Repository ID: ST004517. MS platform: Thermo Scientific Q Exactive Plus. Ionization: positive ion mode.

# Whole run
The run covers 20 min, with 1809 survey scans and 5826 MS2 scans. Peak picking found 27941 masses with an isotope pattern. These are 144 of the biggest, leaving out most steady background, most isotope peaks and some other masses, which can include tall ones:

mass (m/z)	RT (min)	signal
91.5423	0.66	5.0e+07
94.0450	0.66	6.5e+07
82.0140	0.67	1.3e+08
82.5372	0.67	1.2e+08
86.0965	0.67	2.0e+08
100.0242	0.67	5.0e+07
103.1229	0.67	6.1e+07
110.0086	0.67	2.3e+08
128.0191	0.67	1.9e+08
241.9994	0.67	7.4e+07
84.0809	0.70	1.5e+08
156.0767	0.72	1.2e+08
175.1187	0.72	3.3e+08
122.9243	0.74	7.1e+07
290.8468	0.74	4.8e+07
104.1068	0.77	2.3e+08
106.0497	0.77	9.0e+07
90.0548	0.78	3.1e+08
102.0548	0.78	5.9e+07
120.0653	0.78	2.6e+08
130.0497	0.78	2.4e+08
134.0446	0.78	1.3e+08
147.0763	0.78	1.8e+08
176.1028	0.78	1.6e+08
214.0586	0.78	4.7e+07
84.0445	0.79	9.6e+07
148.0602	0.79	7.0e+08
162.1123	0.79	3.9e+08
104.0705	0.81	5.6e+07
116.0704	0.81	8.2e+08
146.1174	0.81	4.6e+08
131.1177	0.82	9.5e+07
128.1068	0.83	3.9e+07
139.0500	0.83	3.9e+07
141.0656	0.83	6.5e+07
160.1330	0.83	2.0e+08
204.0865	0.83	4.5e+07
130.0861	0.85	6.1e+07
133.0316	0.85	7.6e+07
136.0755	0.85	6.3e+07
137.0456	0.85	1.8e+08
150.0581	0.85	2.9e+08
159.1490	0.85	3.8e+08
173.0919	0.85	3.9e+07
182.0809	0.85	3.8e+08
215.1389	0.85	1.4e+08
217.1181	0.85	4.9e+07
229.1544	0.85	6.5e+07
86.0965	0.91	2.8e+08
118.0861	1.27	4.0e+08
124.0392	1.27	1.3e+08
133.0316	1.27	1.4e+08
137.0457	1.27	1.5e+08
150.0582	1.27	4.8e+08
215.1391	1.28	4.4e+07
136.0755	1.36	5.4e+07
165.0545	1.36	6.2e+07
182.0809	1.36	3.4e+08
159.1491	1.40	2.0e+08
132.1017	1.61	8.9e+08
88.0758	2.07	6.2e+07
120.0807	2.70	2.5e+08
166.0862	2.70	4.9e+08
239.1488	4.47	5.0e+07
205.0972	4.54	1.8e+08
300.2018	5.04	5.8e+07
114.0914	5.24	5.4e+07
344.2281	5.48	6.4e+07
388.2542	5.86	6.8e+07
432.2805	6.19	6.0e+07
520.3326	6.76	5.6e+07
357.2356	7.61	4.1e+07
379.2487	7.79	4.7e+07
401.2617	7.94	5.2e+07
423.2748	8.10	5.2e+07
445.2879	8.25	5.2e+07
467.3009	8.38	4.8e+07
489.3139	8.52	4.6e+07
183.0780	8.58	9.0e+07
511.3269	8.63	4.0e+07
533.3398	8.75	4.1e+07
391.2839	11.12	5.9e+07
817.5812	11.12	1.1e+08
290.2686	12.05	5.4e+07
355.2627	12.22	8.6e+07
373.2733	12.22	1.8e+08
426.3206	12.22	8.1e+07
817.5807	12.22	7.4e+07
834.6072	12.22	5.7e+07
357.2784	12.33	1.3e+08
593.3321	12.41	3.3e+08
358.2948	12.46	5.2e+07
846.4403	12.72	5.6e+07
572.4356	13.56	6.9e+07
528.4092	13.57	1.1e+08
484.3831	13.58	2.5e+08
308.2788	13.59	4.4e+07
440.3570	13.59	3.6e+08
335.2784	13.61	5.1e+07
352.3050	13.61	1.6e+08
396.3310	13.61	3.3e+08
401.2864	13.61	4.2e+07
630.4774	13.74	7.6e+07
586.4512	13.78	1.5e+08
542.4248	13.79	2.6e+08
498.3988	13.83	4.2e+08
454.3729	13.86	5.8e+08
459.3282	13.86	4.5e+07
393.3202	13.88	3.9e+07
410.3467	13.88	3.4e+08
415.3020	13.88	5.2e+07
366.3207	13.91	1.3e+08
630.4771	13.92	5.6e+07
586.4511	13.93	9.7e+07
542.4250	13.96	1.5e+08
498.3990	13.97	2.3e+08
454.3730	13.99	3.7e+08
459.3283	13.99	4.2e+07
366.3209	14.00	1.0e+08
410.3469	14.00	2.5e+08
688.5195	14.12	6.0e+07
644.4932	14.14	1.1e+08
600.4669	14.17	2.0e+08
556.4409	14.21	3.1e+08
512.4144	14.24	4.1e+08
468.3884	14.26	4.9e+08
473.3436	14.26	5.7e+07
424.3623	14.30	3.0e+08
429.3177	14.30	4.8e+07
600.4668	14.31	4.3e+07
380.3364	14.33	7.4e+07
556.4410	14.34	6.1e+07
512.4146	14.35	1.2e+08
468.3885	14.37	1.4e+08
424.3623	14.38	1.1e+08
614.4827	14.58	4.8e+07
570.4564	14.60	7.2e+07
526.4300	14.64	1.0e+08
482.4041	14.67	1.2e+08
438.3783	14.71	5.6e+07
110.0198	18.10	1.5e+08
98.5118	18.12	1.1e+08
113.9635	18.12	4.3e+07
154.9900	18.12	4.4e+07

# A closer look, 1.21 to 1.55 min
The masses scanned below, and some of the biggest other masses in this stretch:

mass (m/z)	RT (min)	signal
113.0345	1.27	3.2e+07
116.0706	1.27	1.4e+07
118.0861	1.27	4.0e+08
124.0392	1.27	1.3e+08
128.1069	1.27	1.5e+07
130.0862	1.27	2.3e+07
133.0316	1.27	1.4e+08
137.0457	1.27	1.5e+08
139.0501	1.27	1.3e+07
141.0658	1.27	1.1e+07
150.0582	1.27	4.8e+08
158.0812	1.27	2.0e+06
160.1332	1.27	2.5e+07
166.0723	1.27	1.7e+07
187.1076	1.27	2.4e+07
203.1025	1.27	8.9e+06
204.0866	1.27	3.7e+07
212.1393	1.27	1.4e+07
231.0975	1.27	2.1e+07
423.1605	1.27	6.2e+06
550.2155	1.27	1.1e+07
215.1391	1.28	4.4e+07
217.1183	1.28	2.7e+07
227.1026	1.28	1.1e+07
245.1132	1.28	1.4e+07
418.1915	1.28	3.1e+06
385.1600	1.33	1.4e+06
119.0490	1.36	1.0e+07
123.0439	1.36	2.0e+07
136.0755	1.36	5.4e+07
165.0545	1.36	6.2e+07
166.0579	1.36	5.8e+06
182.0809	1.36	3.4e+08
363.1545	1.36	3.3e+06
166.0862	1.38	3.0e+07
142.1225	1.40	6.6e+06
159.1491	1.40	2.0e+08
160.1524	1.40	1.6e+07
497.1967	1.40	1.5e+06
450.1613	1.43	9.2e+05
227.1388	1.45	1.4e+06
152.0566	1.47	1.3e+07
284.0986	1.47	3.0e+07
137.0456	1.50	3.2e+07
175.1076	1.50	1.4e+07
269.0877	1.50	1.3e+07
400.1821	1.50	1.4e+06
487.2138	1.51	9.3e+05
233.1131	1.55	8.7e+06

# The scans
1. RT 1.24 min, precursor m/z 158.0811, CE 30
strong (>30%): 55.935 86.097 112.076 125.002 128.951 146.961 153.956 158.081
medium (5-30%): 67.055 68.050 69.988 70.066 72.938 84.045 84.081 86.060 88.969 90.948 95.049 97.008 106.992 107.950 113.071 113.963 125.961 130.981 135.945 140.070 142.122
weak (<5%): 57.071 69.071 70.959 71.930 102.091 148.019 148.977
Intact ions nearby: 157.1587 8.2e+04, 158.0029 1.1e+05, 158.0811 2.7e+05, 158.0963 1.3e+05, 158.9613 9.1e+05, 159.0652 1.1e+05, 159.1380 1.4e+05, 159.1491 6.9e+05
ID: Composition C7H12NO3+; not identified further. A better scan would help confirm this. Some main peaks are unassigned, so the spectrum may be mixed. The spectrum may be mixed.

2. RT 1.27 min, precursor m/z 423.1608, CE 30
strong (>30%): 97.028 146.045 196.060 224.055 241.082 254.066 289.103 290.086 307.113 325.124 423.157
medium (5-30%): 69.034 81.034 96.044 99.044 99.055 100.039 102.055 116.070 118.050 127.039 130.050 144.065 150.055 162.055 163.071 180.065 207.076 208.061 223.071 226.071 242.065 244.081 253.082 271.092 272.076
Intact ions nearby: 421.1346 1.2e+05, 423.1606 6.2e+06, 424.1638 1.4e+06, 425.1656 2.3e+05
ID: Ion C16H27N2O11+, likely [M+H]+ of C16H26N2O11; structure open. (p = 0.81).
Fragment ions: m/z 69.034 C4H5O+ | m/z 81.034 C5H5O+ | m/z 96.044 C5H6NO+ | m/z 97.028 C5H5O2+ | m/z 99.044 C5H7O2+ | m/z 99.055 C4H7N2O+ | m/z 100.039 C4H6NO2+ | m/z 102.055 C4H8NO2+ | m/z 116.070 C5H10NO2+ | m/z 118.050 C4H8NO3+ | m/z 127.039 C6H7O3+ | m/z 130.050 C5H8NO3+ | m/z 144.065 C6H10NO3+ | m/z 146.045 C5H8NO4+ | m/z 150.055 C8H8NO2+ | m/z 162.055 C9H8NO2+ | m/z 163.071 C5H11N2O4+ | m/z 180.065 C9H10NO3+ | m/z 196.060 C9H10NO4+ | m/z 207.076 C10H11N2O3+ | m/z 208.061 C10H10NO4+ | m/z 223.071 C10H11N2O4+ | m/z 224.055 C10H10NO5+ | m/z 226.071 C10H12NO5+ (loss of C6H15NO6) | m/z 241.082 C10H13N2O5+ (loss of C6H14O6) | m/z 242.065 C10H12NO6+ (loss of C6H15NO5) | m/z 244.081 C10H14NO6+ (loss of C6H13NO5) | m/z 271.092 C11H15N2O6+ (loss of C5H12O5) | m/z 272.076 C11H14NO7+ (loss of C5H13NO4) | m/z 289.103 C11H17N2O7+ (loss of C5H10O4) | m/z 290.086 C11H16NO8+ (loss of C5H11NO3) | m/z 307.113 C11H19N2O8+ (loss of C5H8O3) | m/z 325.124 C11H21N2O9+ (loss of C5H6O2) | m/z 423.157 precursor

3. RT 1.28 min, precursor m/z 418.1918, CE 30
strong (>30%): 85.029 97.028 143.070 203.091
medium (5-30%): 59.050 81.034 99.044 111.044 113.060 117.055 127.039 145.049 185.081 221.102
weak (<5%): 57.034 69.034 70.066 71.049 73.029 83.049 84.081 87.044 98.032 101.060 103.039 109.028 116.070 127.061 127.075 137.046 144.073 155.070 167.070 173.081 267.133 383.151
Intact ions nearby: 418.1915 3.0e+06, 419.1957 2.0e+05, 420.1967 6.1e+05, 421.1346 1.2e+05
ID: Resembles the [M+NH4]+ spectrum of Palatinose (OCC1OC(OCC2OC(O)(CO)C(O)C2O)C(O)C(O)C1O, m/z 360.1500); the precursor differs by +C3H6O. Likely C15H28O12, observed as [M+NH4]+. The formula is firmer than the structure.
Fragment ions: m/z 57.034 C3H5O+ | m/z 69.034 C4H5O+ | m/z 71.049 C4H7O+ | m/z 73.029 C3H5O2+ | m/z 81.034 C5H5O+ | m/z 85.029 C4H5O2+ | m/z 87.044 C4H7O2+ | m/z 97.028 C5H5O2+ | m/z 99.044 C5H7O2+ | m/z 103.039 C4H7O3+ | m/z 109.028 C6H5O2+ | m/z 113.060 C6H9O2+ | m/z 127.039 C6H7O3+ | m/z 127.075 C7H11O2+ | m/z 143.070 C7H11O3+ | m/z 145.049 C6H9O4+ | m/z 155.070 C8H11O3+ | m/z 167.070 C9H11O3+ | m/z 173.081 C8H13O4+ | m/z 185.081 C9H13O4+ | m/z 203.091 C9H15O5+ | m/z 221.102 C9H17O6+ (loss of C6H15NO6)

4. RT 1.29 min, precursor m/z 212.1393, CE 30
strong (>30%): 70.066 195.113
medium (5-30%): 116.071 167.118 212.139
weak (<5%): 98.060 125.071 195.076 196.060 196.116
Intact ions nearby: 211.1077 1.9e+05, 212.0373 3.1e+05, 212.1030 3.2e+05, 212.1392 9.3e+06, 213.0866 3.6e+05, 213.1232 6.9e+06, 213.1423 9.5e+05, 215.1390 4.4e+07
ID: Composition C10H18N3O2+; not identified further. (p = 0.99). Class: Carboxylic acids and derivatives.
Ranked candidates: O=C1C2CCCN2C(=O)C2CCCN12 as [M+NH4]+ (0.17) | NCCCC1NC(=O)C2CCCN2C1=O as [M+H]+ (0.04) | none of these (0.79)
Fragment ions: m/z 70.066 C4H8N+ (loss of C6H10N2O2) | m/z 116.071 C5H10NO2+ (loss of C5H8N2) | m/z 125.071 C6H9N2O+ (loss of C4H9NO) | m/z 167.118 C9H15N2O+ (loss of CH3NO) | m/z 195.113 C10H15N2O2+ (loss of NH3) | m/z 212.139 precursor

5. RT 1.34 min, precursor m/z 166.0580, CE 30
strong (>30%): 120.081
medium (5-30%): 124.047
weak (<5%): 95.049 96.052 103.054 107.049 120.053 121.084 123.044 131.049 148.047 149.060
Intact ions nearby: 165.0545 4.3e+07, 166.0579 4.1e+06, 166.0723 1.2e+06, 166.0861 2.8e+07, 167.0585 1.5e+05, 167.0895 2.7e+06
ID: No formula scored well. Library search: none. The spectrum may be mixed.

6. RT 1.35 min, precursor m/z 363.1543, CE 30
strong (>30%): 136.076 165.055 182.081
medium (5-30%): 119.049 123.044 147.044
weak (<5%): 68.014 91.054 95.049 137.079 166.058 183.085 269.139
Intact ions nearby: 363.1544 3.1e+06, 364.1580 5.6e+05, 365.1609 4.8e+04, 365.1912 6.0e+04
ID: Composition C18H23N2O6+; not identified further. (p = 1.00). Class: Carboxylic acids and derivatives.
Fragment ions: m/z 119.049 C8H7O+ | m/z 123.044 C7H7O2+ | m/z 136.076 C8H10NO+ | m/z 147.044 C9H7O2+ | m/z 165.055 C9H9O3+ (loss of C9H14N2O3) | m/z 182.081 C9H12NO3+ (loss of C9H11NO3)

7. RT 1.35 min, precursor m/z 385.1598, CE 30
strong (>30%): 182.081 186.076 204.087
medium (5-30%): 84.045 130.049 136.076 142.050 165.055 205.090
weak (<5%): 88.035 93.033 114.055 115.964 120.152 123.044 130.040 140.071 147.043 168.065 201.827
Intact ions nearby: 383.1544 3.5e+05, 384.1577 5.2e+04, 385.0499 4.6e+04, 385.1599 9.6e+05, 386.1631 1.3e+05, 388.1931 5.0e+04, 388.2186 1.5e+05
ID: Ion C17H25N2O8+, likely [M+H]+ of C17H24N2O8; structure open. (p = 0.97). Class: Carboxylic acids and derivatives.
Ranked candidates for C17H24N2O8 [M+H]+: O=C(CCC(NCC(O)CO)C(=O)O)NC(Cc1ccc(O)cc1)C(=O)O (in silico) (0.22) | none of these (0.78)
Fragment ions: m/z 84.045 C4H6NO+ | m/z 114.055 C5H8NO2+ | m/z 130.049 C5H8NO3+ | m/z 136.076 C8H10NO+ | m/z 142.050 C6H8NO3+ | m/z 165.055 C9H9O3+ | m/z 182.081 C9H12NO3+ | m/z 186.076 C8H12NO4+ (loss of C9H13NO4) | m/z 204.087 C8H14NO5+ (loss of C9H11NO3)

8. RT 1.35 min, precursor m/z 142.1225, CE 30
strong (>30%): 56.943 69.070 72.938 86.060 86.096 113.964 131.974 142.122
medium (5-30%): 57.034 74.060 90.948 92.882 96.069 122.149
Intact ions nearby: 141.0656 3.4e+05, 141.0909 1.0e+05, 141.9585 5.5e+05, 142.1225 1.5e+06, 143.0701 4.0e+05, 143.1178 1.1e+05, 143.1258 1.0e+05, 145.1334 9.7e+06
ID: Composition C8H16NO+; not identified further. Possibly formed in the source. Some main peaks are unassigned, so the spectrum may be mixed.

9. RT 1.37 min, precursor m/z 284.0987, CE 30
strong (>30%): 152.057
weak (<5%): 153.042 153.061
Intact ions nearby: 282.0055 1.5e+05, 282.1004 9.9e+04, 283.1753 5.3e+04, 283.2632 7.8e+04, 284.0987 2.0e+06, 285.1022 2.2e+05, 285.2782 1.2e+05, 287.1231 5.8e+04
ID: Composition C10H14N5O5+; not identified further. (p = 1.00).
Ranked candidates for C10H13N5O5 [M+H]+: Guanosine, Nc1nc2c(ncn2C2OC(CO)C(O)C2O)c(=O)[nH]1 (0.34) | Crotonoside, Nc1nc(O)nc2c1ncn2C1OC(CO)C(O)C1O (0.04) | none of these (0.62)
Fragment ions: m/z 152.057 C5H6N5O+ (loss of C5H8O4)

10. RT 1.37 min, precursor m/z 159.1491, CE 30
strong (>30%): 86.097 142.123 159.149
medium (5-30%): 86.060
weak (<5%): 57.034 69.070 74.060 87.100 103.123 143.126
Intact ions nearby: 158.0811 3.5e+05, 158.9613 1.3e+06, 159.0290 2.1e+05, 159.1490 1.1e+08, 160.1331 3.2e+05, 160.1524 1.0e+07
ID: C8H18N2O, seen as [M+H]+. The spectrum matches C3:0 Cadaverine, CCC(=O)NCCCCCN (MSI level 2).
Fragment ions: m/z 57.034 C3H5O+ (loss of C5H14N2) | m/z 69.070 C5H9+ (loss of C3H10N2O) | m/z 74.060 C3H8NO+ (loss of C5H11N) | m/z 86.060 C4H8NO+ (piece *CNC(=O)CC) | m/z 86.097 C5H12N+ (piece *CCCCCN) | m/z 103.123 C5H15N2+ (piece *NCCCCCN) | m/z 142.123 C8H16NO+ (loss of NH3) | m/z 159.149 precursor

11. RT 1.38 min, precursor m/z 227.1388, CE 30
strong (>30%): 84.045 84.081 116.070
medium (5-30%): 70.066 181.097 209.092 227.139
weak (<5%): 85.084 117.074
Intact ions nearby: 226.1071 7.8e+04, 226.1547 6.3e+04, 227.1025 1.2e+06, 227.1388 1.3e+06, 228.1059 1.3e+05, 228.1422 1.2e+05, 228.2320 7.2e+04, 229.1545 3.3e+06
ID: Ion C11H19N2O3+, likely [M+H]+ of C11H18N2O3; structure open. (p = 0.98). Class: Carboxylic acids and derivatives.
Ranked candidates for C11H18N2O3 [M+H]+: 1-(piperidine-2-carbonyl)pyrrolidine-2-carboxylic acid, O=C(O)C1CCCN1C(=O)C1CCCCN1 (0.45) | CC1CCNC1C(=O)N1CCCC1C(=O)O (0.04) | none of these (0.51)
Fragment ions: m/z 70.066 C4H8N+ (loss of C7H11NO3) | m/z 84.045 C4H6NO+ (loss of C7H13NO2) | m/z 84.081 C5H10N+ (loss of C6H9NO3) | m/z 116.070 C5H10NO2+ (loss of C6H9NO) | m/z 181.097 C9H13N2O2+ (loss of C2H6O) | m/z 227.139 precursor

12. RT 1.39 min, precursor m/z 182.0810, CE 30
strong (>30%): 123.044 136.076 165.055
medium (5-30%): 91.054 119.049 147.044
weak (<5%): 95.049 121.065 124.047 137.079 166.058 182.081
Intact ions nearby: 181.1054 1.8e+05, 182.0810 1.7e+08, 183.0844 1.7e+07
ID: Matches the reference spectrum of Tyrosine. Formula C9H11NO3, ion [M+H]+, structure c1(CC(N)C(=O)O)ccc(O)cc1. Class: Organic acids and derivatives > Carboxylic acids and derivatives.
Fragment ions: m/z 91.054 C7H7+ (loss of C2H5NO3) | m/z 95.049 C6H7O+ (loss of C3H5NO2) | m/z 119.049 C8H7O+ (loss of CH5NO2) | m/z 121.065 C8H9O+ (loss of CH3NO2) | m/z 123.044 C7H7O2+ (loss of C2H5NO) | m/z 136.076 C8H10NO+ (loss of CH2O2) | m/z 147.044 C9H7O2+ (loss of H2O + NH3) | m/z 165.055 C9H9O3+ (loss of NH3) | m/z 182.081 precursor

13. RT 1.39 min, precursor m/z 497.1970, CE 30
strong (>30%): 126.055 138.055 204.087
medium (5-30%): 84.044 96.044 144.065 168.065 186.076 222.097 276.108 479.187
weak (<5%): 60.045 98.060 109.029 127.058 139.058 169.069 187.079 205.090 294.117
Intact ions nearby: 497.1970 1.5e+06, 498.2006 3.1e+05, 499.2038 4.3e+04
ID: Neutral formula C19H32N2O13 ([M+H]+); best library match (NAG)(NAM)-None, SMILES CC(=O)NC1C(OC2C(CO)OC(O)C(NC(C)=O)C2OC(C)C(=O)O)OC(CO)C(O)C1O. Class: Organic oxygen compounds / Organooxygen compounds.
Fragment ions: m/z 84.044 C4H6NO+ | m/z 98.060 C5H8NO+ | m/z 126.055 C6H8NO2+ | m/z 138.055 C7H8NO2+ | m/z 144.065 C6H10NO3+ | m/z 168.065 C8H10NO3+ | m/z 186.076 C8H12NO4+ | m/z 204.087 C8H14NO5+ HexNAc oxonium | m/z 276.108 C11H18NO7+ (piece *C1C(CO)OC(O)C(NC(C)=O)C1OC(C)C(=O)O)

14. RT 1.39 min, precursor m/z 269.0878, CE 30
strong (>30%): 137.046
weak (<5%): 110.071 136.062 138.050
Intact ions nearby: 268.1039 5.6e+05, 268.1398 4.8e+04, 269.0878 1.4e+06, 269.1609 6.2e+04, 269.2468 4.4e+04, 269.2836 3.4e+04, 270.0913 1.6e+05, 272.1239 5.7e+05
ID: [M+H]+ of C10H12N4O5: Inosine, O=c1nc[nH]c2c1ncn2C1OC(CO)C(O)C1O. (p = 0.91). Class: Purine nucleosides.
Ranked candidates for C10H12N4O5 [M+H]+: Inosine, O=c1nc[nH]c2c1ncn2C1OC(CO)C(O)C1O (0.91) | none of these (0.09)
Fragment ions: m/z 137.046 C5H5N4O+ (piece *n1cnc2c(=O)nc[nH]c21)

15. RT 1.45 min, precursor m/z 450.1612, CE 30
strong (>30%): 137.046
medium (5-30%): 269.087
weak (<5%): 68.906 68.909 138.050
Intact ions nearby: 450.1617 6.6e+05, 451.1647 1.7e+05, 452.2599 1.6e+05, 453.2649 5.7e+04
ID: Fragments with one fitting formula: 137.046 C5H5N4O+. Tentative formulas, best first: C19H24N5O8+, score 0.11. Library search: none.

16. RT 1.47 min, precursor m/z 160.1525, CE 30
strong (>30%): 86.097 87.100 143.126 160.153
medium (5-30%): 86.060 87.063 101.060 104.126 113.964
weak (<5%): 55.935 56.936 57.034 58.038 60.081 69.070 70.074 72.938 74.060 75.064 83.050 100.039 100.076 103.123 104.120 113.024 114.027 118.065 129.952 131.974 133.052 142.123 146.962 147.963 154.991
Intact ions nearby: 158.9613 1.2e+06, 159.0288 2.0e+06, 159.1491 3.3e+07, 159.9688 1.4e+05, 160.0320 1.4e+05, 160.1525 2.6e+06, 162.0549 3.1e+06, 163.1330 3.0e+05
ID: Composition C8H19N2O+; not identified further. The selected precursor is its M+1 isotope peak.

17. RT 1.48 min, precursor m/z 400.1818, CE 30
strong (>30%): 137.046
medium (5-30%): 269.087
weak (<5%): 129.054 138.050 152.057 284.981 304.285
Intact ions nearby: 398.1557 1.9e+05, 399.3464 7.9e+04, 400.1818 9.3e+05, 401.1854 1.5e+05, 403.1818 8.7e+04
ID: Best ion formula, uncertain: C15H30NO11+. This ion alone may not settle the call.

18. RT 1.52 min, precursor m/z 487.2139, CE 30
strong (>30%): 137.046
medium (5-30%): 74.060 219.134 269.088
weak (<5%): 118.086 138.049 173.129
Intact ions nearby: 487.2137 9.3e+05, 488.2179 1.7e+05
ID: Fragments with one fitting formula: 137.046 C5H5N4O+, 74.060 C3H8NO+. Tentative formulas, best first: C19H31N6O9+, score 0.15. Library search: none.

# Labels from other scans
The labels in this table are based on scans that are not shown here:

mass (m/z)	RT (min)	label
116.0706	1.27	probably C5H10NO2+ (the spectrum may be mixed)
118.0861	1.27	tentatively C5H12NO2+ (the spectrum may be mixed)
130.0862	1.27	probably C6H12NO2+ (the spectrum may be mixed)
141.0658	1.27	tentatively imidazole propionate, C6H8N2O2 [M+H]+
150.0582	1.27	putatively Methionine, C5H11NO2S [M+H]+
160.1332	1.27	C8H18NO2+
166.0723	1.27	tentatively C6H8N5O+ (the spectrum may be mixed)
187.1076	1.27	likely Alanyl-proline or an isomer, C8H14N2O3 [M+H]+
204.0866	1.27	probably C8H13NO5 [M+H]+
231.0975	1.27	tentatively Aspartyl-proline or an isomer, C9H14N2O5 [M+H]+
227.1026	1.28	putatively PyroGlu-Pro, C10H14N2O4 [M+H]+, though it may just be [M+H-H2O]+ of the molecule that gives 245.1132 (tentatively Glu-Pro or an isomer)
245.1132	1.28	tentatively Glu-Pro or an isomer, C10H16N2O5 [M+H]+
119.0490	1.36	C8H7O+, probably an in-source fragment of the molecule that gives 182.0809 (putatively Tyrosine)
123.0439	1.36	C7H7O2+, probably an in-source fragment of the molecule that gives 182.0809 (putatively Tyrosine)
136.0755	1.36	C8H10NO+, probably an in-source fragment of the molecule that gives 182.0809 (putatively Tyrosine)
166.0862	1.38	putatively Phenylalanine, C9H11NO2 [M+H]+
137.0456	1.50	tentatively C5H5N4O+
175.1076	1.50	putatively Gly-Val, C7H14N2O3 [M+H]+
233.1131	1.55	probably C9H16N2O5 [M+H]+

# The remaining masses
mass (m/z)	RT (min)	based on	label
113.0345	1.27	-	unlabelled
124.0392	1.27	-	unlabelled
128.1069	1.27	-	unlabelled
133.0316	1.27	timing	probably [M+H-NH3]+ of the molecule that gives 150.0582 (putatively Methionine)
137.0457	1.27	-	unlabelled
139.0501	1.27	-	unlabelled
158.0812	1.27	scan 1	probably C7H12NO3+ (the spectrum may be mixed)
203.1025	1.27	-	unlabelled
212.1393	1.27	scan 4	C10H18N3O2+
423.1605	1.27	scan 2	probably C16H26N2O11 [M+H]+
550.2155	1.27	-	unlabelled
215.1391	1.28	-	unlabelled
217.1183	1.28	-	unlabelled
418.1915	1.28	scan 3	probably C15H28O12 [M+NH4]+
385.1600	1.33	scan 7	probably C17H24N2O8 [M+H]+
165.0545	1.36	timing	probably [M+H-NH3]+ of the molecule that gives 182.0809 (putatively Tyrosine)
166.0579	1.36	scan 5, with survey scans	probably an isotope peak of 165.0545
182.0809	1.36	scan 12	putatively Tyrosine, C9H11NO3 [M+H]+
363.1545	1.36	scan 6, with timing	probably [2M+H]+ of the molecule that gives 182.0809 (putatively Tyrosine)
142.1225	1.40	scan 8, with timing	probably [M+H-NH3]+ of the molecule that gives 159.1491 (putatively C3:0 Cadaverine)
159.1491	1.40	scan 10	putatively C3:0 Cadaverine, C8H18N2O [M+H]+
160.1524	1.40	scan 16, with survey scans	probably an isotope peak of 159.1491
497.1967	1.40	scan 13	putatively (NAG)(NAM)-None, C19H32N2O13 [M+H]+
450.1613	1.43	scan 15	unlabelled
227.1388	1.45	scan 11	probably C11H18N2O3 [M+H]+
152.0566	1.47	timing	probably an in-source fragment of the molecule that gives 284.0986 (C10H14N5O5+)
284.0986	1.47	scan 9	C10H14N5O5+
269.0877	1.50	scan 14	Inosine, C10H12N4O5 [M+H]+
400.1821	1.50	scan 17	tentatively C15H30NO11+
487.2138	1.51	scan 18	unlabelled

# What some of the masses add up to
- At 1.27 min, 2 masses probably come from one molecule, putatively Methionine (C5H11NO2S): 150.0582 [M+H]+ and 133.0316 [M+H-NH3]+.
- At 1.36 min, 6 masses probably come from one molecule, putatively Tyrosine (C9H11NO3): 182.0809 [M+H]+, 363.1545 [2M+H]+, 165.0545 [M+H-NH3]+, 119.0490 fragment, 123.0439 fragment and 136.0755 fragment.
- At 1.40 min, 2 masses probably come from one molecule, putatively C3:0 Cadaverine (C8H18N2O): 159.1491 [M+H]+ and 142.1225 [M+H-NH3]+.